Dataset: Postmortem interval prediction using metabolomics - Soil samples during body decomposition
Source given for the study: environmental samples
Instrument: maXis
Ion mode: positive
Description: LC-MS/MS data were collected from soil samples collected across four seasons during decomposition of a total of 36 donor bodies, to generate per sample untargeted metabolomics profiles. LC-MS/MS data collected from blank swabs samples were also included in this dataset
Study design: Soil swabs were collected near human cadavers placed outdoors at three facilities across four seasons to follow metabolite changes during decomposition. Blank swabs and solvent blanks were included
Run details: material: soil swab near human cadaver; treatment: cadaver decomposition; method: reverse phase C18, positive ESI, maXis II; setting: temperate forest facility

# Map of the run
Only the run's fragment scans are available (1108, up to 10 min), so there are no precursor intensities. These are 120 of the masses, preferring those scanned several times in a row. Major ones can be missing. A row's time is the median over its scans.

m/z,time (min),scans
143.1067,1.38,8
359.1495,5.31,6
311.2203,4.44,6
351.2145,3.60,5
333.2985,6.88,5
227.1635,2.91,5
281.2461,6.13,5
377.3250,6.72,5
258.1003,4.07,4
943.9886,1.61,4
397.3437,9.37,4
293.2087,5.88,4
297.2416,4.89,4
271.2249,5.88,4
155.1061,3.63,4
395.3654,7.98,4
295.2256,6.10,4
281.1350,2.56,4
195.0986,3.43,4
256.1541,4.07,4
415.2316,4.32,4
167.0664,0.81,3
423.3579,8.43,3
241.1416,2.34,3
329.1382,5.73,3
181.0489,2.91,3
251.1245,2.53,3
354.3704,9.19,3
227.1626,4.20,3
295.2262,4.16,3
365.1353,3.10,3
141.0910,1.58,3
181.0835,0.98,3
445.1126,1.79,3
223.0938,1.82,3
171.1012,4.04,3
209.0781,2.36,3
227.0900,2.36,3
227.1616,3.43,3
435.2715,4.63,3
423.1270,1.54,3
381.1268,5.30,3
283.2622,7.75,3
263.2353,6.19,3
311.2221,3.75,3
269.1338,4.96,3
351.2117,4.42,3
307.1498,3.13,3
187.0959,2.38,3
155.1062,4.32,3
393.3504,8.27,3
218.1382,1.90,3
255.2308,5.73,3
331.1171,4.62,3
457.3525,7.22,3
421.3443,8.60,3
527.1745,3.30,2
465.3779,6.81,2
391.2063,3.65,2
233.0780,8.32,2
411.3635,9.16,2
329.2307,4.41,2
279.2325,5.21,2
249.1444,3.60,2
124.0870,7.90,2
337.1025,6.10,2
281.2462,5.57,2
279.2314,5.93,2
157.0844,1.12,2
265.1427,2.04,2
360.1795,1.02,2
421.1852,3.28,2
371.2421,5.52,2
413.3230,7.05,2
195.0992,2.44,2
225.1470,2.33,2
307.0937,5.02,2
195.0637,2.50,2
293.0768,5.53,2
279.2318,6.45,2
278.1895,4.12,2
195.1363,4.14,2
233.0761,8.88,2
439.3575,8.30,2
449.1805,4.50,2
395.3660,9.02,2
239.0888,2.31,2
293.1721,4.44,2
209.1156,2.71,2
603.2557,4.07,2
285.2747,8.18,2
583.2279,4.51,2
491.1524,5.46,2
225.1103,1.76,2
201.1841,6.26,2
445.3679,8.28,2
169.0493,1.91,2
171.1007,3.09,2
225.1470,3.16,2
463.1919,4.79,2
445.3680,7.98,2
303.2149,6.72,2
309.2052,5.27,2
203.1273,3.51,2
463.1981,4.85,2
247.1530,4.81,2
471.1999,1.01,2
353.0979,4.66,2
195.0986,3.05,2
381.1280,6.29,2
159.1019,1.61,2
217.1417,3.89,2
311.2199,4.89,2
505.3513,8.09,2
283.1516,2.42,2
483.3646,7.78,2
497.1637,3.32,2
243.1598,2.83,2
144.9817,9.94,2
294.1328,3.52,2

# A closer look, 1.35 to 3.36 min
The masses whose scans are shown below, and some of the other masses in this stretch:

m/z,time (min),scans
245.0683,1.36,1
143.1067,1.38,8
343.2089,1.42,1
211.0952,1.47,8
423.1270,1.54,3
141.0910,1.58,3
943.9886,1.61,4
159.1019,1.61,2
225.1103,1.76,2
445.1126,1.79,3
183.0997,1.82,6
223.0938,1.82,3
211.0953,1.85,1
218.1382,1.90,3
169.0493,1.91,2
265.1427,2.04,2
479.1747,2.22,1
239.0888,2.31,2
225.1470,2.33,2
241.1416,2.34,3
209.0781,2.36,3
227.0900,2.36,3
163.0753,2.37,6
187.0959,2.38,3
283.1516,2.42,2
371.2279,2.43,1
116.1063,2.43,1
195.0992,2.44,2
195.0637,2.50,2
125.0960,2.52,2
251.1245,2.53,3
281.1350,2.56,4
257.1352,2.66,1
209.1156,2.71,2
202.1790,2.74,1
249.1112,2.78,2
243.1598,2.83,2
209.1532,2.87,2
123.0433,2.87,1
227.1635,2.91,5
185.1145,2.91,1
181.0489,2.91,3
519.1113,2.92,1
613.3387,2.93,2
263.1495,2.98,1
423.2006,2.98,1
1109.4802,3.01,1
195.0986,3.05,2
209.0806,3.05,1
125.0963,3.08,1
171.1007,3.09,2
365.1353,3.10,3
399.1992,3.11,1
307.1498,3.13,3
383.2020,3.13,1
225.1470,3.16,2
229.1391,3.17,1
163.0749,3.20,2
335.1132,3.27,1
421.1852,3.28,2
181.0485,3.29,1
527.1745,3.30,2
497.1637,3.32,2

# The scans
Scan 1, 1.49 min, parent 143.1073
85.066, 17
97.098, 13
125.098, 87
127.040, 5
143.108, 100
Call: C8H15O2+; most likely C8H14O2 as [M+H]+. No structure assigned. Estimated probability 0.84.
Peaks: 143.108 C8H15O2+ precursor; 125.098 C8H13O+ loss of H2O; 85.066 C5H9O+ loss of C3H6O
Possible structures for C8H14O2 [M+H]+ (probability): gamma-Octanolactone, CCCCC1CCC(=O)O1 (0.26); 2,2,4,5-tetramethyloxolan-3-one, CC1OC(C)(C)C(=O)C1C (0.07); 2,2,4,4-tetramethyloxolan-3-one, CC1(C)COC(C)(C)C1=O (0.04); something else (0.63)

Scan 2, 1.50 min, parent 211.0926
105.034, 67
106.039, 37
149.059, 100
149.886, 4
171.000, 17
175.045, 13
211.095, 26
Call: Unassigned.

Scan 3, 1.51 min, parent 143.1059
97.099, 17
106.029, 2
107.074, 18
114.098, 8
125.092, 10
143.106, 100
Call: C8H15O2+; most likely C8H14O2 as [M+H]+. No structure assigned.

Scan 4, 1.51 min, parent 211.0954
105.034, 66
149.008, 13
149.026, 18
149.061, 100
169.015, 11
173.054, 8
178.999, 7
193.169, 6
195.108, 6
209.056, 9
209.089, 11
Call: [M+H]+ of C11H14O4, probably 2-(2-Hydroxyethoxy)ethyl benzoate, O=C(OCCOCCO)c1ccccc1. A better scan would help confirm this. Estimated probability 0.71.
Peaks: 149.061 C9H9O2+ loss of C2H6O2; 105.034 C7H5O+ benzoyl
Possible structures for C11H14O4 [M+H]+ (probability): 2-(2-Hydroxyethoxy)ethyl benzoate, O=C(OCCOCCO)c1ccccc1 (0.71); something else (0.29)

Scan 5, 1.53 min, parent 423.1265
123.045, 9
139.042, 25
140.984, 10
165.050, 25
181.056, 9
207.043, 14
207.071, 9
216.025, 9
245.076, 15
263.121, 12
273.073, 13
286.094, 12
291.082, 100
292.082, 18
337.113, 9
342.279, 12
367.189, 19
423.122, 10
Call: C20H23O10+; most likely C20H22O10 as [M+H]+. No structure assigned. Much of the strong signal is not assigned to this ion.

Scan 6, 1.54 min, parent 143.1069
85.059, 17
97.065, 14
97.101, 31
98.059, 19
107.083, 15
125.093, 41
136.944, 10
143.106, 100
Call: The ion is C8H15O2+. A better scan would help confirm this.

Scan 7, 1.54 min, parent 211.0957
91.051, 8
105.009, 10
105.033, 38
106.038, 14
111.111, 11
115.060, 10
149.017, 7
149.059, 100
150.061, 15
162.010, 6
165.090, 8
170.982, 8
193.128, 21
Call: [M+H]+ of C11H14O4, probably 2-(2-Hydroxyethoxy)ethyl benzoate, O=C(OCCOCCO)c1ccccc1. A better scan would help confirm this. Estimated probability 0.77.
Peaks: 165.090 C10H13O2+ loss of CH2O2; 149.059 C9H9O2+ loss of C2H6O2; 105.033 C7H5O+ benzoyl
Possible structures for C11H14O4 [M+H]+ (probability): 2-(2-Hydroxyethoxy)ethyl benzoate, O=C(OCCOCCO)c1ccccc1 (0.77); something else (0.23)

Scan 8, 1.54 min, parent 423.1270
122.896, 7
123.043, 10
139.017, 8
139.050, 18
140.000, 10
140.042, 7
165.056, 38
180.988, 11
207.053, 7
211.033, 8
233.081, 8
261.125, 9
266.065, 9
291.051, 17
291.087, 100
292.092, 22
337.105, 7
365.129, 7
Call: C20H23O10+; most likely C20H22O10 as [M+H]+. No structure assigned. Estimated probability 0.80.
Peaks: 291.087 C15H15O6+; 291.051 C14H11O7+; 233.081 C13H13O4+; 165.056 C9H9O3+; 123.043 C7H7O2+
Possible structures for C20H22O10 [M+H]+ (probability): Oc1ccc(C2Oc3cc(OC4OCC(O)C(O)C4O)cc(O)c3CC2O)cc1O (0.08); OCC1OC(Oc2cc(O)c3c(c2)OC(c2ccc(O)c(O)c2)C(O)C3)C(O)C1O (0.07); Oc1ccc(C2Oc3c(c(O)cc(O)c3C3OCC(O)C(O)C3O)CC2O)cc1O (0.03); something else (0.82)

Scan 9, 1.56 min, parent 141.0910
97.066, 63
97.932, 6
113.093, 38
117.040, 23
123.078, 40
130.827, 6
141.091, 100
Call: The ion is C8H13O2+. A better scan would help confirm this.

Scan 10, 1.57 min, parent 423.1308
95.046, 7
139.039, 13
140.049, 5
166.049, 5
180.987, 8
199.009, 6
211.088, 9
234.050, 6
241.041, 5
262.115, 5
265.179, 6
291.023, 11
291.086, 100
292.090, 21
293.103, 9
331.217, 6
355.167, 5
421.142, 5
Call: Tentative composition C20H23O10+. Estimated probability 0.54.
Peaks: 293.103 C15H17O6+; 291.086 C15H15O6+; 139.039 C7H7O3+

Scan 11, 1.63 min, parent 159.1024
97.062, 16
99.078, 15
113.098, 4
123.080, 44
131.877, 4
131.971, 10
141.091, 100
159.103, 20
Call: C8H15O3+; most likely C8H14O3 as [M+H]+. No structure assigned. Estimated probability 0.97.
Peaks: 159.103 C8H15O3+ precursor; 141.091 C8H13O2+ loss of H2O; 123.080 C8H11O+ loss of 2 H2O
Possible structures for C8H14O3 [M+H]+ (probability): 7-keto-n-caprylic acid, CC(=O)CCCCCC(=O)O (0.10); something else (0.90)

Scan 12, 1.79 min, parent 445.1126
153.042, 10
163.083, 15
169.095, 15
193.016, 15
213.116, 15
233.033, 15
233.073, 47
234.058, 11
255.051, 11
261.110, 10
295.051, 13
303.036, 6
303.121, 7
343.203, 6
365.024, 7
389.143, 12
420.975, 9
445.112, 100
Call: Tentative composition C20H22NaO10+. This ion alone may not settle the call.

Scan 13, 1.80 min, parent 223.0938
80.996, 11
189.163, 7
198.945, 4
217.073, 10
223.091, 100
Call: Tentative composition C10H16NaO4+. A better scan would help confirm this.

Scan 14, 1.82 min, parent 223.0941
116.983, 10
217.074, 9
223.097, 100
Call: Tentative composition C10H16NaO4+. A better scan would help confirm this.

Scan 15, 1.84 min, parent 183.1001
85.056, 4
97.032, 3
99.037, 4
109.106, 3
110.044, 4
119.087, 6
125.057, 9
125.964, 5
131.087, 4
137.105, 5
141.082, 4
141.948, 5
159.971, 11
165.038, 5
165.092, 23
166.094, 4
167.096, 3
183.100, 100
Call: The ion is C10H15O3+. A better scan would help confirm this.

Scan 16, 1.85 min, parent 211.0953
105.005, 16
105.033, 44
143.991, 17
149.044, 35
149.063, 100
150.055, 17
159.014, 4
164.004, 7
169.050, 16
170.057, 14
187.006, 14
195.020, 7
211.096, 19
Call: The ion is C11H15O4+. A better scan would help confirm this. Much of the strong signal is not assigned to this ion.

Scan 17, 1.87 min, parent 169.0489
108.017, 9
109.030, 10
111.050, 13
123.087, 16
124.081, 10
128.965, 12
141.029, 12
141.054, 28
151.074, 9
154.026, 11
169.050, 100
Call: Tentative composition C8H9O4+.

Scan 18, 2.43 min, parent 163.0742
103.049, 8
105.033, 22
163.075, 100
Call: C10H11O2+; most likely C10H10O2 as [M+H]+. No structure assigned. Estimated probability 0.97.
Peaks: 163.075 C10H11O2+ precursor; 105.033 C7H5O+ loss of C3H6O
Possible structures for C10H10O2 [M+H]+ (probability): Benzoylacetone, CC(=O)CC(=O)c1ccccc1 (0.18); [6-(2-methoxyethenyl)cyclohexa-2,4-dien-1-ylidene]methanone, COC=CC1C=CC=CC1=C=O (0.06); Allyl benzoate, C=CCOC(=O)c1ccccc1 (0.05); something else (0.71)

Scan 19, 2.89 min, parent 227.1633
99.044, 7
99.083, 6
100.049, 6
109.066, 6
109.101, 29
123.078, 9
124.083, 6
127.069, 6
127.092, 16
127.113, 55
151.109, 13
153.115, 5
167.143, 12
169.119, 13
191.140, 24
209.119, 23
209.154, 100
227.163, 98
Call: C13H23O3+; most likely C13H22O3 as [M+H]+. No structure assigned. Estimated probability 0.91.
Peaks: 227.163 C13H23O3+ precursor; 209.154 C13H21O2+ loss of H2O; 167.143 C11H19O+ loss of C2H4O2; 127.113 C8H15O+; 109.101 C8H13+; 109.066 C7H9O+; 99.044 C5H7O2+

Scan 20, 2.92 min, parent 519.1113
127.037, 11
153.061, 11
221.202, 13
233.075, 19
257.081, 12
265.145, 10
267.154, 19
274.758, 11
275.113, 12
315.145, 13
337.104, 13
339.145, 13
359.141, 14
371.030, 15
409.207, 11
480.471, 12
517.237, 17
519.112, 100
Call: The ion is C22H24NaO13+. This ion alone may not settle the call.

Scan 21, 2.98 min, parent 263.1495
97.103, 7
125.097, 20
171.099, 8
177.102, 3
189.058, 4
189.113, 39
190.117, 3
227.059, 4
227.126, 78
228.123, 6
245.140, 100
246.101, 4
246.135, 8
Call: C12H23O6+; most likely C12H22O6 as [M+H]+. No structure assigned. Estimated probability 0.96.
Peaks: 245.140 C12H21O5+ loss of H2O; 227.126 C12H19O4+ loss of 2 H2O; 189.113 C9H17O4+ loss of C3H6O2; 125.097 C8H13O+; 97.103 C7H13+

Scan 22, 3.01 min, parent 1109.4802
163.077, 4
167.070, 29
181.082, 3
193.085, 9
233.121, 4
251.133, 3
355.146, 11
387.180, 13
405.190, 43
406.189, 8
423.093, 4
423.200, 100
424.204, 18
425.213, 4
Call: The ion is C54H77O24+. Estimated probability 1.00.
Peaks: 405.190 C22H29O7+; 387.180 C22H27O6+; 355.146 C28H19+; 193.085 C11H13O3+; 167.070 C9H11O3+

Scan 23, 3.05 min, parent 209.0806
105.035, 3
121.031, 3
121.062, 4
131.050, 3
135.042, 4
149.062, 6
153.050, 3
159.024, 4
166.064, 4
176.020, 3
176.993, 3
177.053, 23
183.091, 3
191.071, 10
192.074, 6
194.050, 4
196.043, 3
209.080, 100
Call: The ion is C11H13O4+. Estimated probability 0.99.
Peaks: 209.080 C11H13O4+ precursor; 191.071 C11H11O3+ loss of H2O; 177.053 C10H9O3+ loss of CH4O; 135.042 C8H7O2+ loss of C3H6O2; 131.050 C9H7O+ loss of C2H6O3; 105.035 C7H5O+
Possible structures for C11H12O4 [M+H]+ (probability): Sinapaldehyde, COc1cc(C=CC=O)cc(OC)c1O (0.07); COC(=O)C1=COC2OCC3=CCC1C32 (0.05); methyl 3-acetyl-2-hydroxy-5-methylbenzoate, COC(=O)c1cc(C)cc(C(C)=O)c1O (0.05); something else (0.83)

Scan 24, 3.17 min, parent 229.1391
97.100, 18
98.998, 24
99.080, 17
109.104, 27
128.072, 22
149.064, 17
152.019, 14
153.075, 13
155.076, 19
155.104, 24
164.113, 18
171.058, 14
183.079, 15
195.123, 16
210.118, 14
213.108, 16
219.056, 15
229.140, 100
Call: No annotation.

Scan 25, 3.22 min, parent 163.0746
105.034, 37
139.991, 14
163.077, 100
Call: The ion is C10H11O2+. Possibly formed in the source. Estimated probability 1.00.
Peaks: 163.077 C10H11O2+ precursor; 105.034 C7H5O+ loss of C3H6O

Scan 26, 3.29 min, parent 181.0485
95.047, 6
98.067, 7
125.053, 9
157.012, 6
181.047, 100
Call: Tentative composition C9H9O4+. Possibly formed in the source.

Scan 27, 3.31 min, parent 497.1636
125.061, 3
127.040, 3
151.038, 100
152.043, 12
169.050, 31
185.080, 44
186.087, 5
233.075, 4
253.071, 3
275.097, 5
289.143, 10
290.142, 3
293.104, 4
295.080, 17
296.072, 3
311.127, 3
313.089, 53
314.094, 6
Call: C23H29O12+; most likely C23H28O12 as [M+H]+. No structure assigned. Estimated probability 0.94. Class: Tannins.
Peaks: 313.089 C14H17O8+; 295.080 C14H15O7+; 293.104 C15H17O6+; 289.143 C17H21O4+; 275.097 C8H19O10+; 185.080 C9H13O4+; 169.050 C8H9O4+; 151.038 C8H7O3+
Possible structures for C23H28O12 [M+H]+ (probability): COc1cc(C(=O)OCC2OC(Oc3cc(OC)c(OC)c(OC)c3)C(O)C(O)C2O)ccc1O (0.52); something else (0.48)

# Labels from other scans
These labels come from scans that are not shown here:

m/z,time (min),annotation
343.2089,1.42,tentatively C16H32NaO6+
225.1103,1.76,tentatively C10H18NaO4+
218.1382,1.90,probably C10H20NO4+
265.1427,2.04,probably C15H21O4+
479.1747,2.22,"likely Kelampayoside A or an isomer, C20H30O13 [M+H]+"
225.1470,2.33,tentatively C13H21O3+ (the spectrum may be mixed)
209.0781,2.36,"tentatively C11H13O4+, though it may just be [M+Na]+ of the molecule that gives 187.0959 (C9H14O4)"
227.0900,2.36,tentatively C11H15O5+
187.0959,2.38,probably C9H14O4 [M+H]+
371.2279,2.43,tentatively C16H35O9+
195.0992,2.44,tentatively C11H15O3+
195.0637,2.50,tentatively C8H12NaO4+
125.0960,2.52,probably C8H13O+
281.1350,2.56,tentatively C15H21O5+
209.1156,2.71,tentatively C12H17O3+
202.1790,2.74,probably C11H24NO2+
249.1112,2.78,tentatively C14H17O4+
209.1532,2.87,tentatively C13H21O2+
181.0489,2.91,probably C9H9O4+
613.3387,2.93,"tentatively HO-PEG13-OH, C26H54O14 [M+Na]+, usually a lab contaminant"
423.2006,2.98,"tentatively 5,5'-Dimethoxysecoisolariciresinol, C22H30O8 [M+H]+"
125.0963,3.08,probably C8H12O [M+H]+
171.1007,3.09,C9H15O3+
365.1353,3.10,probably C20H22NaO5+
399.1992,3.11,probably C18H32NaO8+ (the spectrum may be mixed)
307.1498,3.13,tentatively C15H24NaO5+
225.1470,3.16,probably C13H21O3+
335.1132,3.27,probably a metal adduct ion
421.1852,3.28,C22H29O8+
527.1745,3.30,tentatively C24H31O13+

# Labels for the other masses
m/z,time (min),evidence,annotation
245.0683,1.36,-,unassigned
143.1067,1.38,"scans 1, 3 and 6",probably C8H14O2 [M+H]+
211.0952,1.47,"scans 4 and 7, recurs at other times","likely 2-(2-Hydroxyethoxy)ethyl benzoate, C11H14O4 [M+H]+, usually a lab contaminant (perhaps background, or a peak's tail)"
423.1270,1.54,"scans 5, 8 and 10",probably C20H22O10 [M+H]+ (the spectrum may be mixed)
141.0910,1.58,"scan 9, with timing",probably [M+H-H2O]+ of the molecule that gives 159.1019 (C8H14O3)
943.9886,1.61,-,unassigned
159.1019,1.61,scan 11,probably C8H14O3 [M+H]+
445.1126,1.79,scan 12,tentatively C20H22NaO10+
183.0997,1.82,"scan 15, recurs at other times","probably C10H15O3+ (perhaps background, or a peak's tail)"
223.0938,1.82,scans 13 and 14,tentatively C10H16NaO4+
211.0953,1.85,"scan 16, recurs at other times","probably C11H15O4+ (the spectrum may be mixed) (perhaps background, or a peak's tail)"
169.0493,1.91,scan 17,tentatively C8H9O4+
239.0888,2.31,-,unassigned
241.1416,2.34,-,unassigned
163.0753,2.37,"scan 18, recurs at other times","probably C10H10O2 [M+H]+ (perhaps background, or a peak's tail)"
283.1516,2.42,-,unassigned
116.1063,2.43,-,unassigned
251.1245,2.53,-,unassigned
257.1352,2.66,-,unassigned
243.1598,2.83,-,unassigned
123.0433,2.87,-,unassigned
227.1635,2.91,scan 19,probably C13H22O3 [M+H]+
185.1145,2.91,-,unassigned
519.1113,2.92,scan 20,probably C22H24NaO13+
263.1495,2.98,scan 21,probably C12H22O6 [M+H]+
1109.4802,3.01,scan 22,C54H77O24+
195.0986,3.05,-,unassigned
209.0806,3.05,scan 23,C11H13O4+
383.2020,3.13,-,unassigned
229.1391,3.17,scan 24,unassigned
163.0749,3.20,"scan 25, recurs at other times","C10H11O2+ (perhaps background, or a peak's tail)"
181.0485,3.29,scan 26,tentatively C9H9O4+
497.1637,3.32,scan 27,probably C23H28O12 [M+H]+

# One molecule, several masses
- At 1.61 min, 2 masses probably come from one molecule, C8H14O3: 159.1019 [M+H]+ and 141.0910 [M+H-H2O]+.